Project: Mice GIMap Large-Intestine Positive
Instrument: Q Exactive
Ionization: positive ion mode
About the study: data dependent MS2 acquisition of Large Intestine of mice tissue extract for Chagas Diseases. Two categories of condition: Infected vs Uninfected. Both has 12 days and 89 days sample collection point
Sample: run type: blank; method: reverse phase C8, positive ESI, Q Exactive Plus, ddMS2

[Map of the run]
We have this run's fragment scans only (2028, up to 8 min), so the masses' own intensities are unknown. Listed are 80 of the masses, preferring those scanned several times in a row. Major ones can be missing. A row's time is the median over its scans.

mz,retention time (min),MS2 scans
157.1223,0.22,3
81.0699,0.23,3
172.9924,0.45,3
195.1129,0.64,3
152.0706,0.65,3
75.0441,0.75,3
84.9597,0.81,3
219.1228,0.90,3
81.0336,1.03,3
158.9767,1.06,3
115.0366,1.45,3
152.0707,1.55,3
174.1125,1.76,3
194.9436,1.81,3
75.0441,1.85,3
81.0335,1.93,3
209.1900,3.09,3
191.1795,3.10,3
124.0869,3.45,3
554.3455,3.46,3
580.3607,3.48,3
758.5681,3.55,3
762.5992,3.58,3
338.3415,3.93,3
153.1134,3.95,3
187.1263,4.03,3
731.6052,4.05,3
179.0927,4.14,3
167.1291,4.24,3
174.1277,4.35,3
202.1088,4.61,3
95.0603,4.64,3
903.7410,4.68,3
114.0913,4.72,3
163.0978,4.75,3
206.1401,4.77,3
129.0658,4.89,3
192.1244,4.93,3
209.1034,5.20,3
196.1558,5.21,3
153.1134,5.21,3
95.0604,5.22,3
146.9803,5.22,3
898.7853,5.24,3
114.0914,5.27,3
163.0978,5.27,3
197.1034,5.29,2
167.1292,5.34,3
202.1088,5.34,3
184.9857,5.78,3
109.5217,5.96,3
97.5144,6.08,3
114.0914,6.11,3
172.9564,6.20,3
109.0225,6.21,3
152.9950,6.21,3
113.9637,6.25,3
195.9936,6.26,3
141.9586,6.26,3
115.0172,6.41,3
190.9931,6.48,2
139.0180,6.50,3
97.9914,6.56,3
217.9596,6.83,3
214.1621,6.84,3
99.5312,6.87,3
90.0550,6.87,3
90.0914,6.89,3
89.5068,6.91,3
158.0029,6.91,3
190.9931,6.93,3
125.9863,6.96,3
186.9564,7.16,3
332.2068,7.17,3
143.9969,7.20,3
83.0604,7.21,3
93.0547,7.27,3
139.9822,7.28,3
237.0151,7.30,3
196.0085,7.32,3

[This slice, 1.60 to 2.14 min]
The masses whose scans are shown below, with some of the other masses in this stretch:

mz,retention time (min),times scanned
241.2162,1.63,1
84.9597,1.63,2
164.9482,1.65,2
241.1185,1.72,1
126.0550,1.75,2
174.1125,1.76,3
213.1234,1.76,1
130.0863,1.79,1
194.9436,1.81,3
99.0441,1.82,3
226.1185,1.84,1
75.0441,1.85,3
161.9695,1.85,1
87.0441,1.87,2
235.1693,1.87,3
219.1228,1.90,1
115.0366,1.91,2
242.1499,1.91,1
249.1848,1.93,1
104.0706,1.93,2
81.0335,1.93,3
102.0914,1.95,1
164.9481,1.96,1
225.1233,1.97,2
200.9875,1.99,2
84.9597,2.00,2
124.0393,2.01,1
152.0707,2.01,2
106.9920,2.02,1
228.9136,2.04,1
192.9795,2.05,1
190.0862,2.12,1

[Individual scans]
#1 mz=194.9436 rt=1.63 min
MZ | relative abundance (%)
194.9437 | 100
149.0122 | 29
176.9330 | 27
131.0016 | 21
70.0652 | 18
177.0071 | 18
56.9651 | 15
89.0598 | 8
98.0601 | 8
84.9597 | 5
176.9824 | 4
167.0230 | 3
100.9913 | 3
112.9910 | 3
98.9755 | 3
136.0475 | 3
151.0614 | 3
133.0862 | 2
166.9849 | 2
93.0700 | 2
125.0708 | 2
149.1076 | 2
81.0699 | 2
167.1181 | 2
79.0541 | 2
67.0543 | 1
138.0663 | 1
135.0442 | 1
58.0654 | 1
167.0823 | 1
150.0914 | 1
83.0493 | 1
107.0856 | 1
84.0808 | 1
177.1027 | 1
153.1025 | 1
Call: Losses from the precursor: H2O to 176.9330. No confident formula. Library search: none.

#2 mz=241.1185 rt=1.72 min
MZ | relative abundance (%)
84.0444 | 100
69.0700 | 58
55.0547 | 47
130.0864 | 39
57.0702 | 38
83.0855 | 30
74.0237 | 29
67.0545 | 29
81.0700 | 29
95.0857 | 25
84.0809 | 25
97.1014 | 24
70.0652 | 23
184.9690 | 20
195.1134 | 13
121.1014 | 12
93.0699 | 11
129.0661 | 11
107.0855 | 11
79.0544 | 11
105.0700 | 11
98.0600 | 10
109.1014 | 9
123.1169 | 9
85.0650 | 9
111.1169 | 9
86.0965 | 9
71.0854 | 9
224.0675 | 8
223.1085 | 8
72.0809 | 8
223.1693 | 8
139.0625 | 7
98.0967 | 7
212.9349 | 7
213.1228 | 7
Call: Ion formula C11H17N2O4+; adduct and structure open. Confidence 0.99.
Peaks: 55.0547 C4H7+; 57.0702 C4H9+; 67.0545 C5H7+; 69.0700 C5H9+; 70.0652 C4H8N+; 71.0854 C5H11+; 72.0809 C4H10N+; 74.0237 C2H4NO2+; 79.0544 C6H7+; 81.0700 C6H9+; 83.0855 C6H11+; 84.0444 C4H6NO+; 84.0809 C5H10N+; 85.0650 C5H9O+; 86.0965 C5H12N+; 93.0699 C7H9+; 95.0857 C7H11+; 97.1014 C7H13+; 98.0600 C5H8NO+; 98.0967 C6H12N+; 105.0700 C8H9+; 107.0855 C8H11+; 109.1014 C8H13+; 111.1169 C8H15+; 121.1014 C9H13+; 123.1169 C9H15+; 129.0661 C5H9N2O2+; 130.0864 C6H12NO2+; 195.1134 C10H15N2O2+ (loss of CH2O2); 213.1228 C10H17N2O3+ (loss of CO); 223.1085 C11H15N2O3+ (loss of H2O)

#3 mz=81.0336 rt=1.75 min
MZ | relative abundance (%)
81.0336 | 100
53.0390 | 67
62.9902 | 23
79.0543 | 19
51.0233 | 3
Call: Ion formula C5H5O+; adduct and structure open. Confidence 0.97.
Peaks: 51.0233 C4H3+ (loss of CH2O); 53.0390 C4H5+ (loss of CO); 81.0336 precursor

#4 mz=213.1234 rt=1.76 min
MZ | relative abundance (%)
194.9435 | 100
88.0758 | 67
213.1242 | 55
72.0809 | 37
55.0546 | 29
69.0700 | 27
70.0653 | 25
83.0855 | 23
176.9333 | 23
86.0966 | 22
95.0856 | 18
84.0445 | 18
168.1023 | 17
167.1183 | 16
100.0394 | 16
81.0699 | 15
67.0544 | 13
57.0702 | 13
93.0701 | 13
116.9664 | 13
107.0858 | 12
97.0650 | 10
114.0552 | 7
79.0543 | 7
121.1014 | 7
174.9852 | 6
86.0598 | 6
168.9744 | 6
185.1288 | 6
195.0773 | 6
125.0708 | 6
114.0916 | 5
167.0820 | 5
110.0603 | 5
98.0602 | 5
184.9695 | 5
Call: Ion formula C10H17N2O3+; adduct and structure open. Confidence 0.90.
Peaks: 55.0546 C4H7+; 57.0702 C4H9+; 67.0544 C5H7+; 69.0700 C5H9+; 70.0653 C4H8N+; 72.0809 C4H10N+; 79.0543 C6H7+; 81.0699 C6H9+; 83.0855 C6H11+; 84.0445 C4H6NO+; 86.0598 C4H8NO+; 86.0966 C5H12N+; 88.0758 C4H10NO+; 93.0701 C7H9+; 95.0856 C7H11+; 97.0650 C6H9O+; 98.0602 C5H8NO+; 100.0394 C4H6NO2+; 107.0858 C8H11+; 110.0603 C6H8NO+; 114.0552 C5H8NO2+ (loss of C5H9NO); 114.0916 C6H12NO+ (loss of C4H5NO2); 121.1014 C9H13+ (loss of CH4N2O3); 125.0708 C6H9N2O+ (loss of C4H8O2); 167.0820 C8H11N2O2+ (loss of C2H6O); 167.1183 C9H15N2O+ (loss of CH2O2); 168.1023 C9H14NO2+ (loss of CH3NO); 185.1288 C9H17N2O2+ (loss of CO); 213.1242 precursor

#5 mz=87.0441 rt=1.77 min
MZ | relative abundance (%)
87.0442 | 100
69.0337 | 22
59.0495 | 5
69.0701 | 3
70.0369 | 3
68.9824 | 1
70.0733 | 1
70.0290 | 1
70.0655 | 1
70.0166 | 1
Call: Likely formula C4H6O2 ([M+H]+, ion C4H7O2+). Confidence 0.97.
Peaks: 59.0495 C3H7O+ (loss of CO); 69.0337 C4H5O+ (loss of H2O); 87.0442 precursor
Candidates for C4H6O2 [M+H]+, with the chance of each: gamma-Butyrolactone, O=C1CCCO1, p=6%; Cyclopropane carboxylic acid, O=C(O)C1CC1, p=3%; CC(=O)C(C)=O, p=3%; none of these, p=88%

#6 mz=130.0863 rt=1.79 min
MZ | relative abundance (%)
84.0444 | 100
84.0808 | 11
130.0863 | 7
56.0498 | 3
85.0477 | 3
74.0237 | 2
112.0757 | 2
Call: Ion formula C6H12NO2+; adduct and structure open. Confidence 1.00.
Peaks: 84.0444 C4H6NO+ (loss of C2H6O); 84.0808 C5H10N+ (loss of CH2O2); 130.0863 precursor

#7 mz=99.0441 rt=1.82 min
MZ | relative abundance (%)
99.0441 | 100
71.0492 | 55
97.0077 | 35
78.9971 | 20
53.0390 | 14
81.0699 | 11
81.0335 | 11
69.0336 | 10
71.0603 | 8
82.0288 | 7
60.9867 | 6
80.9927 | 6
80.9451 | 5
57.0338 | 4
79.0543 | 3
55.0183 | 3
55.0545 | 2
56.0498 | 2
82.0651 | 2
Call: Ion formula C5H7O2+; adduct and structure open.

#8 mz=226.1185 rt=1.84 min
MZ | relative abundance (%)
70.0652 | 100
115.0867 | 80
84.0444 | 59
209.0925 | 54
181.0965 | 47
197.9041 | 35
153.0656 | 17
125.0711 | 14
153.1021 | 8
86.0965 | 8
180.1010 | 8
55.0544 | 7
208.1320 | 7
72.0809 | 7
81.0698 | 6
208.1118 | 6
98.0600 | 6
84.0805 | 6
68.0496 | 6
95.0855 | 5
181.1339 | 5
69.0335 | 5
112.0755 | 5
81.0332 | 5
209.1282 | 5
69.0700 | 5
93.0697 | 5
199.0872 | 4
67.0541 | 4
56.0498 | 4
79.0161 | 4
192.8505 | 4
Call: Ion formula C10H16N3O3+; adduct and structure open. Confidence 0.99. Likely class: Carboxylic acids and derivatives.
Peaks: 55.0544 C4H7+; 67.0541 C5H7+; 68.0496 C4H6N+; 69.0335 C4H5O+; 69.0700 C5H9+; 70.0652 C4H8N+; 72.0809 C4H10N+; 81.0332 C5H5O+; 81.0698 C6H9+; 84.0444 C4H6NO+; 84.0805 C5H10N+; 86.0965 C5H12N+; 93.0697 C7H9+; 95.0855 C7H11+; 98.0600 C5H8NO+; 112.0755 C6H10NO+; 115.0867 C5H11N2O+; 125.0711 C6H9N2O+; 153.0656 C7H9N2O2+ (loss of C3H7NO); 153.1021 C8H13N2O+ (loss of C2H3NO2); 181.0965 C9H13N2O2+ (loss of CH3NO); 209.0925 C10H13N2O3+ (loss of NH3)
Candidates for C10H15N3O3 [M+H]+, with the chance of each: NC(=O)C1CCCN1C(=O)C1CCC(=O)N1, p=16%; 5-oxo-N-(pyrrolidine-2-carbonyl)pyrrolidine-2-carboxamide, O=C1CCC(C(=O)NC(=O)C2CCCN2)N1, p=8%; none of these, p=76%

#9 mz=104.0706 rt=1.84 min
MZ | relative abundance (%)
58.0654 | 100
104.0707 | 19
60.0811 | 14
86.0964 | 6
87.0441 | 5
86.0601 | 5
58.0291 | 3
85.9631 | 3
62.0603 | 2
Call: Likely formula C4H9NO2 ([M+H]+, ion C4H10NO2+). Confidence 0.72.
Peaks: 58.0654 C3H8N+ (loss of CH2O2); 60.0811 C3H10N+ (loss of CO2); 86.0601 C4H8NO+ (loss of H2O); 87.0441 C4H7O2+ (loss of NH3); 104.0707 precursor

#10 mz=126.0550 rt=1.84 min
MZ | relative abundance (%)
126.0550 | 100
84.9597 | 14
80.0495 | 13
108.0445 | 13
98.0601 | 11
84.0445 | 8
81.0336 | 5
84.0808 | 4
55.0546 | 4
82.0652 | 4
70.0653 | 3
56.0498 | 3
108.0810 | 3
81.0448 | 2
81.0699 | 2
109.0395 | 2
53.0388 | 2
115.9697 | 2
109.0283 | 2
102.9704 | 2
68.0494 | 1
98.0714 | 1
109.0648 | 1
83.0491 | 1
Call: Likely formula C6H7NO2 ([M+H]+, ion C6H8NO2+). Confidence 0.89.
Peaks: 53.0388 C4H5+ (loss of C2H3NO2); 55.0546 C4H7+ (loss of C2HNO2); 56.0498 C3H6N+ (loss of C3H2O2); 68.0494 C4H6N+ (loss of C2H2O2); 70.0653 C4H8N+ (loss of C2O2); 80.0495 C5H6N+ (loss of CH2O2); 81.0336 C5H5O+ (loss of CH3NO); 82.0652 C5H8N+ (loss of CO2); 84.0445 C4H6NO+ (loss of C2H2O); 98.0601 C5H8NO+ (loss of CO); 108.0445 C6H6NO+ (loss of H2O); 109.0283 C6H5O2+ (loss of NH3); 126.0550 precursor
Candidates for C6H7NO2 [M+H]+, with the chance of each: 4-Aminocatechol, Nc1ccc(O)c(O)c1, p=6%; 3-aminobenzene-1,2-diol, Nc1cccc(O)c1O, p=3%; 4-aminobenzene-1,3-diol, Nc1ccc(O)cc1O, p=3%; none of these, p=88%

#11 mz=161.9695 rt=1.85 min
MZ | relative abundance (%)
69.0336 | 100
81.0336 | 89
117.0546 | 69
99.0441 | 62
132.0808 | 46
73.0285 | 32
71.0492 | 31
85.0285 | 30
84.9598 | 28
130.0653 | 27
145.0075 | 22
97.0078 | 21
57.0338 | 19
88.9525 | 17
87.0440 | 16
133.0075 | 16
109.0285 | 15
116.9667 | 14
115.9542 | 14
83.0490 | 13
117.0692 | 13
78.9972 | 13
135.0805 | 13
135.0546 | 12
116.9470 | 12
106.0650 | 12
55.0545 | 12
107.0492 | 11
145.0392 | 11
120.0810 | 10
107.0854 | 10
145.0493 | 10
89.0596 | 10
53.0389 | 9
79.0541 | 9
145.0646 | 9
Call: Losses from the precursor: CH3NO to 116.9470. No confident formula. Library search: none.

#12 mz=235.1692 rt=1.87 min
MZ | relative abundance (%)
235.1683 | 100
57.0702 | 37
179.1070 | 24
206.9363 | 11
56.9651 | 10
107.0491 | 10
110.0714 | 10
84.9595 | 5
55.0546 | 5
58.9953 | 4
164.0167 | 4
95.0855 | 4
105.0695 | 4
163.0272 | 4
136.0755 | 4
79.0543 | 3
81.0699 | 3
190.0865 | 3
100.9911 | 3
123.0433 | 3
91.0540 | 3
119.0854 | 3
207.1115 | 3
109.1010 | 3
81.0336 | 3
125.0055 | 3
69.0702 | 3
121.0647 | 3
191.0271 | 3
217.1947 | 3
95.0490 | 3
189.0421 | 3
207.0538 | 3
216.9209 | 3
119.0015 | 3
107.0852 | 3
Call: Ion formula C15H23O2+; adduct and structure open. Confidence 1.00.
Peaks: 55.0546 C4H7+; 57.0702 C4H9+; 69.0702 C5H9+; 79.0543 C6H7+; 81.0336 C5H5O+; 81.0699 C6H9+; 91.0540 C7H7+; 95.0490 C6H7O+; 95.0855 C7H11+; 105.0695 C8H9+; 107.0491 C7H7O+; 107.0852 C8H11+; 109.1010 C8H13+; 119.0854 C9H11+; 121.0647 C8H9O+; 123.0433 C7H7O2+; 179.1070 C11H15O2+ (loss of C4H8); 235.1683 precursor

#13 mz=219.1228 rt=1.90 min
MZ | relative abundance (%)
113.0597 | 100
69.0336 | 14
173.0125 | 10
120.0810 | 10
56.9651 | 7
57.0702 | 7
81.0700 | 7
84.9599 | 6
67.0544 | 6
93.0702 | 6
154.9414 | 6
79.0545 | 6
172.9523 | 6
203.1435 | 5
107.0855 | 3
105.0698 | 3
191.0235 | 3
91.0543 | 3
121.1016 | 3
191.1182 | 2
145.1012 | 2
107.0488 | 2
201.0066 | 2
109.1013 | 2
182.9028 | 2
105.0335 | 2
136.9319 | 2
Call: Likely formula C10H18O5 ([M+H]+, ion C10H19O5+). Confidence 0.90.
Peaks: 57.0702 C4H9+; 67.0544 C5H7+; 69.0336 C4H5O+; 79.0545 C6H7+; 81.0700 C6H9+; 93.0702 C7H9+; 113.0597 C6H9O2+

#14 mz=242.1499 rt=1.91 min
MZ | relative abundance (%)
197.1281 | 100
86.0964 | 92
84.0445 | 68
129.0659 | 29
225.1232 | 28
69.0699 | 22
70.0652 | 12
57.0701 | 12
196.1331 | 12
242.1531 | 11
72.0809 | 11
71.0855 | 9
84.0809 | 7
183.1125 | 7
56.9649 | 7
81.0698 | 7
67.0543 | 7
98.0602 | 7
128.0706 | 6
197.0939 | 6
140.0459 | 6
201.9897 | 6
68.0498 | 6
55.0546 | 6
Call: Likely formula C11H19N3O3 ([M+H]+, ion C11H20N3O3+). Confidence 0.70.
Peaks: 55.0546 C4H7+; 57.0701 C4H9+; 67.0543 C5H7+; 68.0498 C4H6N+; 69.0699 C5H9+; 70.0652 C4H8N+; 71.0855 C5H11+; 72.0809 C4H10N+; 81.0698 C6H9+; 84.0445 C4H6NO+; 84.0809 C5H10N+; 86.0964 C5H12N+; 98.0602 C5H8NO+; 128.0706 C6H10NO2+; 129.0659 C5H9N2O2+; 140.0459 C5H6N3O2+; 183.1125 C9H15N2O2+ (loss of C2H5NO); 197.1281 C10H17N2O2+ (loss of CH3NO); 225.1232 C11H17N2O3+ (loss of NH3)
Candidates for C11H19N3O3 [M+H]+, with the chance of each: CC(C)CC1NC(=O)C(CCC(N)=O)NC1=O, p=27%; 3-(5-butan-2-yl-3,6-dioxopiperazin-2-yl)propanamide, CCC(C)C1NC(=O)C(CCC(N)=O)NC1=O (in silico), p=7%; none of these, p=66%

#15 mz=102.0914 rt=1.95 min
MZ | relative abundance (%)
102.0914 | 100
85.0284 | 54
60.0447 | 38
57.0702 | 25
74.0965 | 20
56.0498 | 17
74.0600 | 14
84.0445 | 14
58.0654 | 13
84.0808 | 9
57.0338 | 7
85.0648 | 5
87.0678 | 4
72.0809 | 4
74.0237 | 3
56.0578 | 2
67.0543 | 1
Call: Ion formula C5H12NO+; adduct and structure open. Confidence 1.00.
Peaks: 56.0498 C3H6N+ (loss of C2H6O); 57.0338 C3H5O+ (loss of C2H7N); 57.0702 C4H9+ (loss of CH3NO); 58.0654 C3H8N+ (loss of C2H4O); 60.0447 C2H6NO+ (loss of C3H6); 72.0809 C4H10N+ (loss of CH2O); 74.0600 C3H8NO+ (loss of C2H4); 74.0965 C4H12N+ (loss of CO); 84.0808 C5H10N+ (loss of H2O); 85.0648 C5H9O+ (loss of NH3); 102.0914 precursor

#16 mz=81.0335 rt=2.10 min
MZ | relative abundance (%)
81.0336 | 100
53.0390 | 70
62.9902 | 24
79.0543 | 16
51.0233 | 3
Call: Ion formula C5H5O+; adduct and structure open. Confidence 1.00.
Peaks: 53.0390 C4H5+ (loss of CO); 81.0336 precursor

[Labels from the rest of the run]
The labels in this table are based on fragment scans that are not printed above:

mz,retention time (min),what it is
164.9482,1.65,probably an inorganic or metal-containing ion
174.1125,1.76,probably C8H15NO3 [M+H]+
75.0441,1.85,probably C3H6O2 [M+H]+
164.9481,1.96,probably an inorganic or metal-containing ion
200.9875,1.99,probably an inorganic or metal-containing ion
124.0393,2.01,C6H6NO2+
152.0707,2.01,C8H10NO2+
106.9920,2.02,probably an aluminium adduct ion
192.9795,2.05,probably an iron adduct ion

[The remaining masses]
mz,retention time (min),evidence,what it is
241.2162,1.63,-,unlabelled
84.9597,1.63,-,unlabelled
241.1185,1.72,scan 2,C11H17N2O4+
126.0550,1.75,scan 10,probably C6H7NO2 [M+H]+
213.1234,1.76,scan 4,C10H17N2O3+
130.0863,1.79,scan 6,C6H12NO2+
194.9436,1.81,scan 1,unlabelled
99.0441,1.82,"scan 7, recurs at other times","probably C5H7O2+ (perhaps background, or a peak's tail)"
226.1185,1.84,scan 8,C10H16N3O3+
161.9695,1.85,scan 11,unlabelled
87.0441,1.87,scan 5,probably C4H6O2 [M+H]+
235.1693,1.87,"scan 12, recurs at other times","C15H23O2+ (perhaps background, or a peak's tail)"
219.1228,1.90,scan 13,probably C10H18O5 [M+H]+
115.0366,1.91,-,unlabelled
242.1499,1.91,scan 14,probably C11H19N3O3 [M+H]+
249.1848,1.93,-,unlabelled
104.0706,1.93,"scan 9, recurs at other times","probably C4H9NO2 [M+H]+ (perhaps background, or a peak's tail)"
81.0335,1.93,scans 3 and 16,C5H5O+
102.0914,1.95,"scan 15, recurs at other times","C5H12NO+ (perhaps background, or a peak's tail)"
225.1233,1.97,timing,probably [M+H-NH3]+ of the molecule that gives 242.1499 (C11H19N3O3)
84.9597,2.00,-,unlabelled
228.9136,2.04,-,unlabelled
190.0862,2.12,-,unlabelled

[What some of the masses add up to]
- At 1.91 min, 2 masses probably come from one molecule, C11H19N3O3: 242.1499 [M+H]+ and 225.1233 [M+H-NH3]+.